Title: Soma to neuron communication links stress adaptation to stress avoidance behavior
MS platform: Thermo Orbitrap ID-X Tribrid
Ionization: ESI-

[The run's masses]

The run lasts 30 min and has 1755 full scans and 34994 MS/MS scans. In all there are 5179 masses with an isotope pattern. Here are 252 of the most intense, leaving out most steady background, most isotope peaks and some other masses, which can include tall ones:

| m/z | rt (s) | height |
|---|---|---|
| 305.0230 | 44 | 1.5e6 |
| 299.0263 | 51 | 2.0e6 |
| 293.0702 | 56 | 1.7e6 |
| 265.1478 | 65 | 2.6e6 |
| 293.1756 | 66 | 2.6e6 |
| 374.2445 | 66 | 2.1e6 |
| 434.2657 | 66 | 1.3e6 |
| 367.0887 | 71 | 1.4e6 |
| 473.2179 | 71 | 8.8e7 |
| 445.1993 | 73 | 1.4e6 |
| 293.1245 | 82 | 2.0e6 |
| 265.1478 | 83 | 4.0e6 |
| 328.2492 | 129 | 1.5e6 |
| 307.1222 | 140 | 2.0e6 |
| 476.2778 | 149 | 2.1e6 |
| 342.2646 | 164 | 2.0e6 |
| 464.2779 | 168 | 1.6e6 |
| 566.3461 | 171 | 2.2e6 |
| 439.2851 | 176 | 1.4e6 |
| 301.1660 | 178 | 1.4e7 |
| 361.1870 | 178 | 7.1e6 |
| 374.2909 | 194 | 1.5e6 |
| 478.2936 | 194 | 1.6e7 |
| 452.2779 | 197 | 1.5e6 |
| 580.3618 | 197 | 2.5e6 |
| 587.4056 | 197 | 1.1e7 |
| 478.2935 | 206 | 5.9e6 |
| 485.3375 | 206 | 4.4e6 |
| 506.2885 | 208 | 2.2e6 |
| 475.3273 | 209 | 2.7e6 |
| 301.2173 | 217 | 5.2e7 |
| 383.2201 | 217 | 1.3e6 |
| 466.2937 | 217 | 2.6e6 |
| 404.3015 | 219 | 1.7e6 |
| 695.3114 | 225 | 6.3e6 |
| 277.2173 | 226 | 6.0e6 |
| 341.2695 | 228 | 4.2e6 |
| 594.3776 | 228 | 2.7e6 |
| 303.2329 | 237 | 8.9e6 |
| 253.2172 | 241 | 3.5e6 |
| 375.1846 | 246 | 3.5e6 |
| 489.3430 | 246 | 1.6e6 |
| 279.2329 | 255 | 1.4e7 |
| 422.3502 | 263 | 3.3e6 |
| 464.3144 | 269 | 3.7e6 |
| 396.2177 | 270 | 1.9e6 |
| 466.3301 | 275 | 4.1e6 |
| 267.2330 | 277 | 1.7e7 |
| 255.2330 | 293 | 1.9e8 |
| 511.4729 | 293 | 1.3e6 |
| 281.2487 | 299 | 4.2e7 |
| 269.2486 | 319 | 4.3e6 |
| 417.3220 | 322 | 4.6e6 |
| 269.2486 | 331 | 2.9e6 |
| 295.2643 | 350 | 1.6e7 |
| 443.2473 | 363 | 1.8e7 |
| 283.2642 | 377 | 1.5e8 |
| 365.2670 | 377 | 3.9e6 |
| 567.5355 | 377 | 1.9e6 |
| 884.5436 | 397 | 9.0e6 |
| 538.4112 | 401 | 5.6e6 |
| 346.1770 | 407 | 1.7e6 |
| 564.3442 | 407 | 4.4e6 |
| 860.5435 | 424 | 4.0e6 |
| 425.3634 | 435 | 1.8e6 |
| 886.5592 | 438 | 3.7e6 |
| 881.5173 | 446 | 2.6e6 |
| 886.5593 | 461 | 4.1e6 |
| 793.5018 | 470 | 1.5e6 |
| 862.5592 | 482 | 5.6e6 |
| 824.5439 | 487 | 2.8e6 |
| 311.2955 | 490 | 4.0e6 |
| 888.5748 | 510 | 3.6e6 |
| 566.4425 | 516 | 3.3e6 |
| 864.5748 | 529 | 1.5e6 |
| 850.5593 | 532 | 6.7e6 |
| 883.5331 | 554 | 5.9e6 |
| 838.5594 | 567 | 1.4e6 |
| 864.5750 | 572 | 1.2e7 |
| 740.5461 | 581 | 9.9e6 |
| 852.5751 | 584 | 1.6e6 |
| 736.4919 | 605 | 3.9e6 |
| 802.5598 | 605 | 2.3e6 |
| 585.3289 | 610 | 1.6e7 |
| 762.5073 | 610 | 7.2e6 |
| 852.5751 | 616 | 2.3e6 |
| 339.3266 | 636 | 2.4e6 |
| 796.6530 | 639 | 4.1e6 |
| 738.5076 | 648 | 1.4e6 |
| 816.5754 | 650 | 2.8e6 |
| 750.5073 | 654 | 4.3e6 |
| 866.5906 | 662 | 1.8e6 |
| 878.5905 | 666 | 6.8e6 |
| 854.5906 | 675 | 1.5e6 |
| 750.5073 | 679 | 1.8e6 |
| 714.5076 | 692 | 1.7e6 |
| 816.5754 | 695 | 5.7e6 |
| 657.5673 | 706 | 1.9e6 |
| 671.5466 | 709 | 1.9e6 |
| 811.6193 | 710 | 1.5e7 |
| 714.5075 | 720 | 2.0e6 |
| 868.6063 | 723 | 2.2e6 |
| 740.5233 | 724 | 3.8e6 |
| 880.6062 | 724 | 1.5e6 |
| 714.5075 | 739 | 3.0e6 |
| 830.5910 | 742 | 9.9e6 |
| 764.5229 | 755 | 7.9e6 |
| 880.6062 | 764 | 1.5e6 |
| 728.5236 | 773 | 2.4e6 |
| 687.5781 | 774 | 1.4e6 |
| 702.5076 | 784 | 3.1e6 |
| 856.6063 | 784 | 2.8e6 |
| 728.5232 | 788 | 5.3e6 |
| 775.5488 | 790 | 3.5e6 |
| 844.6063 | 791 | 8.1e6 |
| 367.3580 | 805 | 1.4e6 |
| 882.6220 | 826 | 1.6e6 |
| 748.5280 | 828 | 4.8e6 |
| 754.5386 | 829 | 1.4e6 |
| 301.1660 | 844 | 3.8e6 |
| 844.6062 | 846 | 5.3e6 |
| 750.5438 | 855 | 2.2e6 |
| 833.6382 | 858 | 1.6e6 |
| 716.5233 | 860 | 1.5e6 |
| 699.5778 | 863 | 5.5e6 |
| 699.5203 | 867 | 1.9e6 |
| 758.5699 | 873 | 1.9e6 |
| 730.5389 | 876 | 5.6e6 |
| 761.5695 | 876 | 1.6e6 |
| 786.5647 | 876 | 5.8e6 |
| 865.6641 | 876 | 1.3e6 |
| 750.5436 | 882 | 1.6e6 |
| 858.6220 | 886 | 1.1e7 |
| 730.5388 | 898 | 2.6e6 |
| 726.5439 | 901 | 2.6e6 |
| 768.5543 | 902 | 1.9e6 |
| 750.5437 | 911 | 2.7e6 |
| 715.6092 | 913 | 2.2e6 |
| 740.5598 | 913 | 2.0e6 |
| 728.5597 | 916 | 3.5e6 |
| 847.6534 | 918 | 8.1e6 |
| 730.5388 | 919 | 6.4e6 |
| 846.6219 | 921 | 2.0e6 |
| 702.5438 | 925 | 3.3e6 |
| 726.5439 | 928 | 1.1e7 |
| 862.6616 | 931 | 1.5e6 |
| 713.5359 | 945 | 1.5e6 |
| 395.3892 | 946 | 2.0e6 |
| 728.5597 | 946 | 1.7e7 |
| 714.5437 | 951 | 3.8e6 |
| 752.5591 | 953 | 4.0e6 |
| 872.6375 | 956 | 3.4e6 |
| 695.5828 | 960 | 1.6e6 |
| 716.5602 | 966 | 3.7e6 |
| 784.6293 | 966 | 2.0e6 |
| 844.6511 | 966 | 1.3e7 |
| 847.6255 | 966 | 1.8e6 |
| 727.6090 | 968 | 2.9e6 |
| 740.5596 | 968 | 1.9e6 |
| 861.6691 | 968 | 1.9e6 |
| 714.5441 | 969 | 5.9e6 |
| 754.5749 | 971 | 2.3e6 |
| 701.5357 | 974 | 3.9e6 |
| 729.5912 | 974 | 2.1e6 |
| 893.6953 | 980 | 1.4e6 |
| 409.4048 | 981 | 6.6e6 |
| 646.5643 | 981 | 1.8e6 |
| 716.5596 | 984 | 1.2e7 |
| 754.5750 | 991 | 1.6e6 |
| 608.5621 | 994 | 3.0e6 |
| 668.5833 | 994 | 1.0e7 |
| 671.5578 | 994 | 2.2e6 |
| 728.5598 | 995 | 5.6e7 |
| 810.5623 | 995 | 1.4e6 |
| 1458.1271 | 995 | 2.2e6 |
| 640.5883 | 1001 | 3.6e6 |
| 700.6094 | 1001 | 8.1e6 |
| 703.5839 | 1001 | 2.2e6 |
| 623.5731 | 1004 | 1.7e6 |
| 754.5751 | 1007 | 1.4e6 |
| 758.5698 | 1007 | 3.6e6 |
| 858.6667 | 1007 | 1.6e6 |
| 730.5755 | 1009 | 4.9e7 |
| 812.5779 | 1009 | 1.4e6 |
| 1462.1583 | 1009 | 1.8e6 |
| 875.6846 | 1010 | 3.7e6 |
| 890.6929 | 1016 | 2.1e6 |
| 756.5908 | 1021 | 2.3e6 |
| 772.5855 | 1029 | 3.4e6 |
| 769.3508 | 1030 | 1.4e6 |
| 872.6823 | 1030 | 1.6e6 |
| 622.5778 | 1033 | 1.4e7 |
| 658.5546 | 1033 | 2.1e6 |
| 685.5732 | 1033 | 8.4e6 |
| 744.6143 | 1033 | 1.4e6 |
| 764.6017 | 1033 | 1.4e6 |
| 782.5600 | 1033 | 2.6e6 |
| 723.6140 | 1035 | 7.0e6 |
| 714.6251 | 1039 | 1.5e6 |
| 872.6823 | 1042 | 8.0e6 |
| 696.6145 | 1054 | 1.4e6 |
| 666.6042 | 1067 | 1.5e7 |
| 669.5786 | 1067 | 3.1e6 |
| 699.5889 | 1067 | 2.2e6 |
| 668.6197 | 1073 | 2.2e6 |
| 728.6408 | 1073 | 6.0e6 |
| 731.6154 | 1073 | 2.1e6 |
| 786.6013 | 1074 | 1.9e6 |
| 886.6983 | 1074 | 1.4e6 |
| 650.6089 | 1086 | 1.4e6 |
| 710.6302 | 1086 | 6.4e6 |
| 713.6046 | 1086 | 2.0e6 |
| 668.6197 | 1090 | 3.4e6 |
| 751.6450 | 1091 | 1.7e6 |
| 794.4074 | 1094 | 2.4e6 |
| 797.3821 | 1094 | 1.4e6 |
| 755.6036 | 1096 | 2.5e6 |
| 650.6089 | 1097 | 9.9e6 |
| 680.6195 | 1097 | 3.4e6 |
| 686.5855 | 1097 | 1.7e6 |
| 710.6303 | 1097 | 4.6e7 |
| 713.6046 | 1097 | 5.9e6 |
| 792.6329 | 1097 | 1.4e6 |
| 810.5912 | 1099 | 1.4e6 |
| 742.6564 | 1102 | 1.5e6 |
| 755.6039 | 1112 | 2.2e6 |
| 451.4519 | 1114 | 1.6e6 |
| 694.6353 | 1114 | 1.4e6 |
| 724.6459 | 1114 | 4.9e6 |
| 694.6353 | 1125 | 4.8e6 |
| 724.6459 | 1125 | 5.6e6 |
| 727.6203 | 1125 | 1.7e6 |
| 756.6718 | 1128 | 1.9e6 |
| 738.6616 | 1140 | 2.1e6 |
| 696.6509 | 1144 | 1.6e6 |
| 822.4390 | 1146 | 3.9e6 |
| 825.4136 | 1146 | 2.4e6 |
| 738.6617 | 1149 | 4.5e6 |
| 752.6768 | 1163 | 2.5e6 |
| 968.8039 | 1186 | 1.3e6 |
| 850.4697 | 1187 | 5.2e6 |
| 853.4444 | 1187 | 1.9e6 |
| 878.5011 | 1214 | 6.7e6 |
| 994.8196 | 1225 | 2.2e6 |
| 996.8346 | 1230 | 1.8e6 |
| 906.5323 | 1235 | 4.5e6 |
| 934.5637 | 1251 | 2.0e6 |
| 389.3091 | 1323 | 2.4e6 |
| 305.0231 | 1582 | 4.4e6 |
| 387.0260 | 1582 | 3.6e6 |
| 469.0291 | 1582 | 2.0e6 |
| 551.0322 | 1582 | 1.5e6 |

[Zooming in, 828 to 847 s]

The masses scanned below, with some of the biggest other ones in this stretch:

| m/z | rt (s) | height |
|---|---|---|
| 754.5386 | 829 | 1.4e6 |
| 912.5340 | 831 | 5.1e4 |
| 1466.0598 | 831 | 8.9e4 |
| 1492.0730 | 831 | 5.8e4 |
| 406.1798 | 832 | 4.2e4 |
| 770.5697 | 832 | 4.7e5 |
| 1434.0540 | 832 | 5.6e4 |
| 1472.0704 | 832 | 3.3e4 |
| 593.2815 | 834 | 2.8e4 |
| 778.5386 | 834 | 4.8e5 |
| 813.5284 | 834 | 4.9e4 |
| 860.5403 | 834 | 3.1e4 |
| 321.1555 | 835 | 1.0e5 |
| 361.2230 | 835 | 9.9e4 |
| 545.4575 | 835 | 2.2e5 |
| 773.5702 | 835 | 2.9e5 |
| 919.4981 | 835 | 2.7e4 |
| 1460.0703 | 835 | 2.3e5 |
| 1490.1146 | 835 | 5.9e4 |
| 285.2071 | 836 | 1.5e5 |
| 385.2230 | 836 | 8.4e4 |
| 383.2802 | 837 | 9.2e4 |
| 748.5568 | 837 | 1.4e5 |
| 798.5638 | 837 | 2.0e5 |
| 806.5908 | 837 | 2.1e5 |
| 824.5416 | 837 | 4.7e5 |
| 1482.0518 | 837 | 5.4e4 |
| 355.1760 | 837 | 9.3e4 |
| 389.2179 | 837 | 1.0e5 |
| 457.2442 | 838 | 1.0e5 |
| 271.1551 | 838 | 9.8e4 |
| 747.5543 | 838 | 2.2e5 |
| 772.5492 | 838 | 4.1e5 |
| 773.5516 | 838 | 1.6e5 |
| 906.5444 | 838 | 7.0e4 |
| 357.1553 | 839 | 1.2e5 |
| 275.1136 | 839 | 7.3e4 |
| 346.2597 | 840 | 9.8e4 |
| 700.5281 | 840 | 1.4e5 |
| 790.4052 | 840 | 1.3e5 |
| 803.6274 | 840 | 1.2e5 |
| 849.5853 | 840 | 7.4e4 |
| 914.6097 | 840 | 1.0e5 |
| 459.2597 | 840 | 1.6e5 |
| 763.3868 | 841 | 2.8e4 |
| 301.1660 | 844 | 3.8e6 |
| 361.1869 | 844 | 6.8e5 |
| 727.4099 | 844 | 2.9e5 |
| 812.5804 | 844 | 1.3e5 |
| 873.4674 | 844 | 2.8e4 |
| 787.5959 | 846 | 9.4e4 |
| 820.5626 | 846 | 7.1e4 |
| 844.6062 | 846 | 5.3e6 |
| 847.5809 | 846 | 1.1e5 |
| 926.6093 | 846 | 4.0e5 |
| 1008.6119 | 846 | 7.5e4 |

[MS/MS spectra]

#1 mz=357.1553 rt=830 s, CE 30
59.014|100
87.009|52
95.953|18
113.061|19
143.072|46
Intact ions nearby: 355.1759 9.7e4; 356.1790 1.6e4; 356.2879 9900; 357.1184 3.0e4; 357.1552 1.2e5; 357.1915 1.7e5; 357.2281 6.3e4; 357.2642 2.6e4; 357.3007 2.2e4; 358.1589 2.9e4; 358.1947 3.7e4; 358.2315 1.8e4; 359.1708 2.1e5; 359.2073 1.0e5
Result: Ion formula C17H25O8-; adduct and structure open.
Fragment ions: 59.014: C2H3O2-; 87.009: C3H3O3-; 113.061: C6H9O2-; 143.072: C7H11O3-

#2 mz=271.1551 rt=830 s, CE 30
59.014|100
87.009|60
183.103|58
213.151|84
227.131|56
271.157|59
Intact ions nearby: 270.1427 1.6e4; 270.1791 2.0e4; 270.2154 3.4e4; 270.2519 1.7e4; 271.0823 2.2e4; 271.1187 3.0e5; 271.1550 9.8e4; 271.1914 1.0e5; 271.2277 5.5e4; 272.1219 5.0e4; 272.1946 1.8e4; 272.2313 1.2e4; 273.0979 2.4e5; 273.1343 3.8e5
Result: Ion formula C14H23O5-; adduct and structure open. This scan alone may not settle the call. The spectrum may be mixed.
Fragment ions: 59.014: C2H3O2-; 87.009: C3H3O3-; 183.103: C10H15O3- (C4H8O2 lost); 271.157: C14H23O5- precursor

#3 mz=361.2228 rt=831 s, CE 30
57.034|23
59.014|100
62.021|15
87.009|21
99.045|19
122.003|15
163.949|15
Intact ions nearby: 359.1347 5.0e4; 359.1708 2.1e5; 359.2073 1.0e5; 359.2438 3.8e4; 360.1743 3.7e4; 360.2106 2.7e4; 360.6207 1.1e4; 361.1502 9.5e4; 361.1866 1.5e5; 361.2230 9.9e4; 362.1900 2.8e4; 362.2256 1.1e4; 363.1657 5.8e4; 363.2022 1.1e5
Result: Ion formula C18H33O7-; adduct and structure open.
Fragment ions: 57.034: C3H5O-; 59.014: C2H3O2-; 87.009: C3H3O3-; 99.045: C5H7O2-

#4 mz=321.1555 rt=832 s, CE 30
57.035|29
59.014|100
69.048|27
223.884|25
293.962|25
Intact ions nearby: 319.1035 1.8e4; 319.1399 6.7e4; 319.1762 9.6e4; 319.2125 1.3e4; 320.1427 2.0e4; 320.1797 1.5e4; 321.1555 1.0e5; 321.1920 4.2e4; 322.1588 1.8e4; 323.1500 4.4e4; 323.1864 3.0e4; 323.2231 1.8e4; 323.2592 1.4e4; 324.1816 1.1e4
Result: Best ion formula, uncertain: C14H25O8-.
Fragment ions: 57.035: C3H5O-; 59.014: C2H3O2-

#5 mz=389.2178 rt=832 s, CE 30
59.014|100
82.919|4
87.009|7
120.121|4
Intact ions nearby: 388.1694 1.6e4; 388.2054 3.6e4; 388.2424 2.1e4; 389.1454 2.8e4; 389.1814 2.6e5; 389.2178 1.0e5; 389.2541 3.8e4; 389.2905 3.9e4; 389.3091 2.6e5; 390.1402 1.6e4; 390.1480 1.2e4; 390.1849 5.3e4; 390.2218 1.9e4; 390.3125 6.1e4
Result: Best ion formula, uncertain: C19H33O8-. The spectrum may be mixed.
Fragment ions: 59.014: C2H3O2-; 87.009: C3H3O3-

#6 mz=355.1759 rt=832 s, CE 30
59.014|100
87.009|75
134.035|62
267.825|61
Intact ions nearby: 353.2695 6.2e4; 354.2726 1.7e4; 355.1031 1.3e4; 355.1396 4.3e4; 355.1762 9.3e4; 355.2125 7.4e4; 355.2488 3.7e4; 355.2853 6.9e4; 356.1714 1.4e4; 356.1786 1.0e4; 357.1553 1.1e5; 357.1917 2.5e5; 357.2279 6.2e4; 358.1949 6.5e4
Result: Best ion formula, uncertain: C18H27O7-. This scan alone may not settle the call. The spectrum may be mixed.
Fragment ions: 59.014: C2H3O2-; 87.009: C3H3O3-

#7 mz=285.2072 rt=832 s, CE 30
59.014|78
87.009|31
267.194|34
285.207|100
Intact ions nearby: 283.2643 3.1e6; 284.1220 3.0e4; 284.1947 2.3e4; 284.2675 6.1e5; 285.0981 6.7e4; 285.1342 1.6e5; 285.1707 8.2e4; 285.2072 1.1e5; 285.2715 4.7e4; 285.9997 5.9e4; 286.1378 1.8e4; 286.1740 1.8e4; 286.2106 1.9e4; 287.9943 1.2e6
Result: Ion formula C16H29O4-; adduct and structure open.
Fragment ions: 59.014: C2H3O2-; 87.009: C3H3O3-; 285.207: C16H29O4- precursor

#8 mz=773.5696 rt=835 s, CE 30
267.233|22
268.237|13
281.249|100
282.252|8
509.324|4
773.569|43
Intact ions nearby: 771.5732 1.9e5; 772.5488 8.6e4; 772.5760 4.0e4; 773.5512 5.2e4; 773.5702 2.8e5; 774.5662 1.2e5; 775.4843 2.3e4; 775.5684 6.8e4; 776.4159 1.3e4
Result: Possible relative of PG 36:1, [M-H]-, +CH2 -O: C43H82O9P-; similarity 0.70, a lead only.

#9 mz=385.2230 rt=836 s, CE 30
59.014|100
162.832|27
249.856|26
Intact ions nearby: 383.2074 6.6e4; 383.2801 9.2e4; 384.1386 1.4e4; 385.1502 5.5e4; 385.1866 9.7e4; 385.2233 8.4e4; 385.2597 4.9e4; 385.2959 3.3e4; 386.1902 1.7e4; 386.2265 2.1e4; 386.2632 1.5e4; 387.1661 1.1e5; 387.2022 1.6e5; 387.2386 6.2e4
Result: Best ion formula, uncertain: C20H33O7-. The spectrum may be mixed.
Fragment ions: 59.014: C2H3O2-

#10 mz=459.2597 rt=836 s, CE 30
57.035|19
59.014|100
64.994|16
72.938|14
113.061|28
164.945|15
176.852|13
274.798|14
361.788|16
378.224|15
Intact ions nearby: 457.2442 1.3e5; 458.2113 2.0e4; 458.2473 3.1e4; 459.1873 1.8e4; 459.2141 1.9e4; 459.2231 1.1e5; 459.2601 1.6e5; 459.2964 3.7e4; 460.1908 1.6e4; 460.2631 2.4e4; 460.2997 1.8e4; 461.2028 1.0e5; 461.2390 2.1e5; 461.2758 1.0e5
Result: Best ion formula, uncertain: C23H39O9-. This scan alone may not settle the call. The spectrum may be mixed.
Fragment ions: 57.035: C3H5O-; 59.014: C2H3O2-; 113.061: C6H9O2-

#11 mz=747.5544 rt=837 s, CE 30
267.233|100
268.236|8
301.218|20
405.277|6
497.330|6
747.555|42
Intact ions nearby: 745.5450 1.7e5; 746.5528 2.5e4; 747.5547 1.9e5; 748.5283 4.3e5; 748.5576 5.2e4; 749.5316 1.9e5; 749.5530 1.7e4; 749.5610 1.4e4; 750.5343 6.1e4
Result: Best ion formula, uncertain: C41H80O9P-.
Fragment ions: 267.233: C17H31O2-; 301.218: C20H29O2-; 405.277: C21H42O5P-; 747.555: C41H80O9P- precursor

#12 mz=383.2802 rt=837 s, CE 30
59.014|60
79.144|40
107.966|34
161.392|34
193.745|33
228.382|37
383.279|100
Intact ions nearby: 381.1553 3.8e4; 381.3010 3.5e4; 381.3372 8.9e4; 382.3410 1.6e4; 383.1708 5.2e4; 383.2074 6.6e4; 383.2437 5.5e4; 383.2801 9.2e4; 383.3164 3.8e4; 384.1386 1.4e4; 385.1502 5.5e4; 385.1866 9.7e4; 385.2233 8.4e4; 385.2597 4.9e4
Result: Best ion formula, uncertain: C22H39O5-. This scan alone may not settle the call. Some main peaks are unassigned, so the spectrum may be mixed. The spectrum may be mixed.

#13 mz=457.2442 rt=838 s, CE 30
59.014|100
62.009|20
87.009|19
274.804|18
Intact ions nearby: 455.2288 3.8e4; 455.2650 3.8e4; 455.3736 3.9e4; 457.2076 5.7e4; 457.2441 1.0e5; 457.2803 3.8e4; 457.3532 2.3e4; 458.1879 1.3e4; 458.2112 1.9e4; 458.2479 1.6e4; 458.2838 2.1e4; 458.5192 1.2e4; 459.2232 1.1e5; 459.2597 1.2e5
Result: Best ion formula, uncertain: C23H37O9-. This scan alone may not settle the call. The spectrum may be mixed.
Fragment ions: 59.014: C2H3O2-; 87.009: C3H3O3-

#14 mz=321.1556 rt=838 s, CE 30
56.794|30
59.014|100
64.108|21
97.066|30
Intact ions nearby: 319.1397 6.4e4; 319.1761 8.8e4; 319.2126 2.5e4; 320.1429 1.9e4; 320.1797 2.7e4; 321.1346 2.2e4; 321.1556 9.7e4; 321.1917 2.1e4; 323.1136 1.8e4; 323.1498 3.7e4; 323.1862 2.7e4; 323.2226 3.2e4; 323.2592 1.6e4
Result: Ion formula C14H25O8-; adduct and structure open. This scan alone may not settle the call.
Fragment ions: 59.014: C2H3O2-; 97.066: C6H9O-

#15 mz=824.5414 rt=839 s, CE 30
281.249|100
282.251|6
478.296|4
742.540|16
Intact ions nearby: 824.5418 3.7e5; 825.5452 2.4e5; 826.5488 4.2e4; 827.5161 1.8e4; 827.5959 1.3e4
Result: Best ion formula, uncertain: C43H80NNaO10P-. This ion alone may not settle the call.
Fragment ions: 281.249: C18H33O2-; 742.540: C41H77NO8P- (C2H3NaO2 lost)

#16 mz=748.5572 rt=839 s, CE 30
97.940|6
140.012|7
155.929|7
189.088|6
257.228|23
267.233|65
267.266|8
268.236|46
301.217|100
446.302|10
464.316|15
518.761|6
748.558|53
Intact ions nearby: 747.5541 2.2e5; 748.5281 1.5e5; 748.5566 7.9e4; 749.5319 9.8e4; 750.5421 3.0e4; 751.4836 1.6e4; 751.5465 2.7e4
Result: Best ion formula, uncertain: C41H80O9P-. The spectrum may be mixed.

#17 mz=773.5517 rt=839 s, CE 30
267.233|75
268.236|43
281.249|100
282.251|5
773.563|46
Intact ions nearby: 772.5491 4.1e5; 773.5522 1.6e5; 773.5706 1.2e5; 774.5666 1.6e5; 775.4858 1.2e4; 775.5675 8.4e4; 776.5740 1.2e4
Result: [M-H]- of C42H80NO9P; a weak lead is CCCCCCC=CCCCCCCCCCC(=O)OCC(COP(=O)(O)OCCNC(=O)CCCCC)OC(=O)CCCCCCCCCCCC or something close to it. What was isolated is the M+1 isotope of that ion.

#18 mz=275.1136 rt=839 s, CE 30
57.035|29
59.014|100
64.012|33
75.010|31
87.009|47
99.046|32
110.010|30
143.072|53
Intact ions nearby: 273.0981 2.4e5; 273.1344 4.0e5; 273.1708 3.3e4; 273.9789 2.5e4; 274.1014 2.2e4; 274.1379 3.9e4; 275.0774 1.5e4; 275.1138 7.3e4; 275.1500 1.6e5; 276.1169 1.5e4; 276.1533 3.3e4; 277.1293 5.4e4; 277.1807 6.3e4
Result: Best ion formula, uncertain: C12H19O7-. The spectrum may be mixed.
Fragment ions: 57.035: C3H5O-; 59.014: C2H3O2-; 75.010: C2H3O3-; 87.009: C3H3O3-; 99.046: C5H7O2-; 143.072: C7H11O3-

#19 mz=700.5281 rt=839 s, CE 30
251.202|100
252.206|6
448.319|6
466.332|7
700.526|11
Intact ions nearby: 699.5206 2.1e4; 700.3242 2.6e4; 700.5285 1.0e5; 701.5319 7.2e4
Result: Tentatively the lipid PE O-34:2 (C39H76NO7P, [M-H]-).
Fragment ions: 251.202: C16H27O2-; 448.319: C23H47NO5P-; 466.332: C23H49NO6P-; 700.526: C39H75NO7P- precursor

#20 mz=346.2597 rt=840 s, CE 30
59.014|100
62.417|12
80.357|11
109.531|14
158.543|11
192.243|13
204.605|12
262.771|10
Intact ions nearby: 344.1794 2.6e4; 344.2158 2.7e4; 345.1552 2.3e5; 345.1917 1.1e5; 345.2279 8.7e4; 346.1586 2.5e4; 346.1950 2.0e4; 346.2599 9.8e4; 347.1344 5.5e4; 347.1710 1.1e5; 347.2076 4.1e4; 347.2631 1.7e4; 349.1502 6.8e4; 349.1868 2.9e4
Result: Ion formula C18H36NO5-; adduct and structure open.
Fragment ions: 59.014: C2H3O2-

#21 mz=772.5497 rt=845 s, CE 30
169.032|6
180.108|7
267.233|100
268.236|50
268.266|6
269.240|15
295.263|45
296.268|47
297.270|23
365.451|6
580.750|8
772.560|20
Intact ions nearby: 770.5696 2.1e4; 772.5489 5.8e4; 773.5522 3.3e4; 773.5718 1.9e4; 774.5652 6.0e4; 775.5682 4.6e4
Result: Likely the lipid PE O-36:3 (C41H78NO7P, [M+HCOO]-). This ion alone may not settle the call.
Fragment ions: 267.233: C17H31O2-; 295.263: C19H35O2-

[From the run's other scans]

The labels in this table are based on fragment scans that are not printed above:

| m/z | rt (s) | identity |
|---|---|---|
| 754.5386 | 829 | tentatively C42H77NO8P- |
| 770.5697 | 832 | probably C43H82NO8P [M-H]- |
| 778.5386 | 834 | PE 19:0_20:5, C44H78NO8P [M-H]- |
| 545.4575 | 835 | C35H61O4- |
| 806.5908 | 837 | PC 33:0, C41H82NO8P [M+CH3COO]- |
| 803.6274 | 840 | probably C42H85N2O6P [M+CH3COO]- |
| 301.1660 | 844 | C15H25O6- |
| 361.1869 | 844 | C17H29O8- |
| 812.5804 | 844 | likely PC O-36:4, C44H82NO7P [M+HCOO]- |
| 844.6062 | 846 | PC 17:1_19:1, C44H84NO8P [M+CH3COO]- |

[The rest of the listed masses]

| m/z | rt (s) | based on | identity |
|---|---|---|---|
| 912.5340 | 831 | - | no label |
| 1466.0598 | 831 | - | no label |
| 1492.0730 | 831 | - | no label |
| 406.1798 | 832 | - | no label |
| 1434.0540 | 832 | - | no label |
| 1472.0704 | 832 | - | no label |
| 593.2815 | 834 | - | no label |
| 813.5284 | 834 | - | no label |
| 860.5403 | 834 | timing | probably [M-H+CH3COONa]- of the molecule that gives 778.5386 (PE 19:0_20:5) |
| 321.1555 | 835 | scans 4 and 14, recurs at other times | tentatively C14H25O8- (perhaps background, or a peak's tail) |
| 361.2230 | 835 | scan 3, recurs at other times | C18H33O7- (perhaps background, or a peak's tail) |
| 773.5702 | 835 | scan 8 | no label |
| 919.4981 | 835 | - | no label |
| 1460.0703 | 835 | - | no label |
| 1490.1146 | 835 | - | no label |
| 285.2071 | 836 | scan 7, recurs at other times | C16H29O4- (perhaps background, or a peak's tail) |
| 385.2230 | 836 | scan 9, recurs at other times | tentatively C20H33O7- (the spectrum may be mixed) (perhaps background, or a peak's tail) |
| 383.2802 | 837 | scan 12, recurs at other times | tentatively C22H39O5- (the spectrum may be mixed) (perhaps background, or a peak's tail) |
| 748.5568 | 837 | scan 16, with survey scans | probably an isotope peak of 747.5543 |
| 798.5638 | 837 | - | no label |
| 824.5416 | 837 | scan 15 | tentatively C43H80NNaO10P- |
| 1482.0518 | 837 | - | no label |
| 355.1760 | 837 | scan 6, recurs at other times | tentatively C18H27O7- (the spectrum may be mixed) (perhaps background, or a peak's tail) |
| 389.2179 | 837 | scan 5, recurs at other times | tentatively C19H33O8- (the spectrum may be mixed) (perhaps background, or a peak's tail) |
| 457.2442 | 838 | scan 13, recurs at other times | tentatively C23H37O9- (the spectrum may be mixed) (perhaps background, or a peak's tail) |
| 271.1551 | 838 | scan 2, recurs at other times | probably C14H23O5- (the spectrum may be mixed) (perhaps background, or a peak's tail) |
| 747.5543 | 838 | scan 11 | tentatively C41H80O9P- |
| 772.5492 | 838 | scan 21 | likely PE O-36:3, C41H78NO7P [M+HCOO]- |
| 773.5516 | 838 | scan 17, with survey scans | probably an isotope peak of 772.5492 |
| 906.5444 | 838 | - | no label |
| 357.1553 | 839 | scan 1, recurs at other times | C17H25O8- (perhaps background, or a peak's tail) |
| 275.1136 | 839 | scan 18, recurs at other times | tentatively C12H19O7- (the spectrum may be mixed) (perhaps background, or a peak's tail) |
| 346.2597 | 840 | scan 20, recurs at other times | C18H36NO5- (perhaps background, or a peak's tail) |
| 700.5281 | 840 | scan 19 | tentatively PE O-34:2, C39H76NO7P [M-H]- |
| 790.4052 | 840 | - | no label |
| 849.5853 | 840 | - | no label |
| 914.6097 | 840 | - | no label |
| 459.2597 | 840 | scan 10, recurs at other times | tentatively C23H39O9- (the spectrum may be mixed) (perhaps background, or a peak's tail) |
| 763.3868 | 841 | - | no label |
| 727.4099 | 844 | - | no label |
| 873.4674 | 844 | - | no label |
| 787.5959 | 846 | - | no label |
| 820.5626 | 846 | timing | probably [M+Cl]- of the molecule that gives 844.6062 (PC 17:1_19:1) |
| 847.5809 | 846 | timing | probably [M+NO3]- of the molecule that gives 844.6062 (PC 17:1_19:1) |
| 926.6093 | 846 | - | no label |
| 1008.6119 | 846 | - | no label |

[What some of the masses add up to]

- At 834 s, 2 masses probably come from one molecule, PE 19:0_20:5 (C44H78NO8P): 778.5386 [M-H]- and 860.5403 [M-H+CH3COONa]-.
- At 846 s, 3 masses probably come from one molecule, PC 17:1_19:1 (C44H84NO8P): 844.6062 [M+CH3COO]-, 820.5626 [M+Cl]- and 847.5809 [M+NO3]-.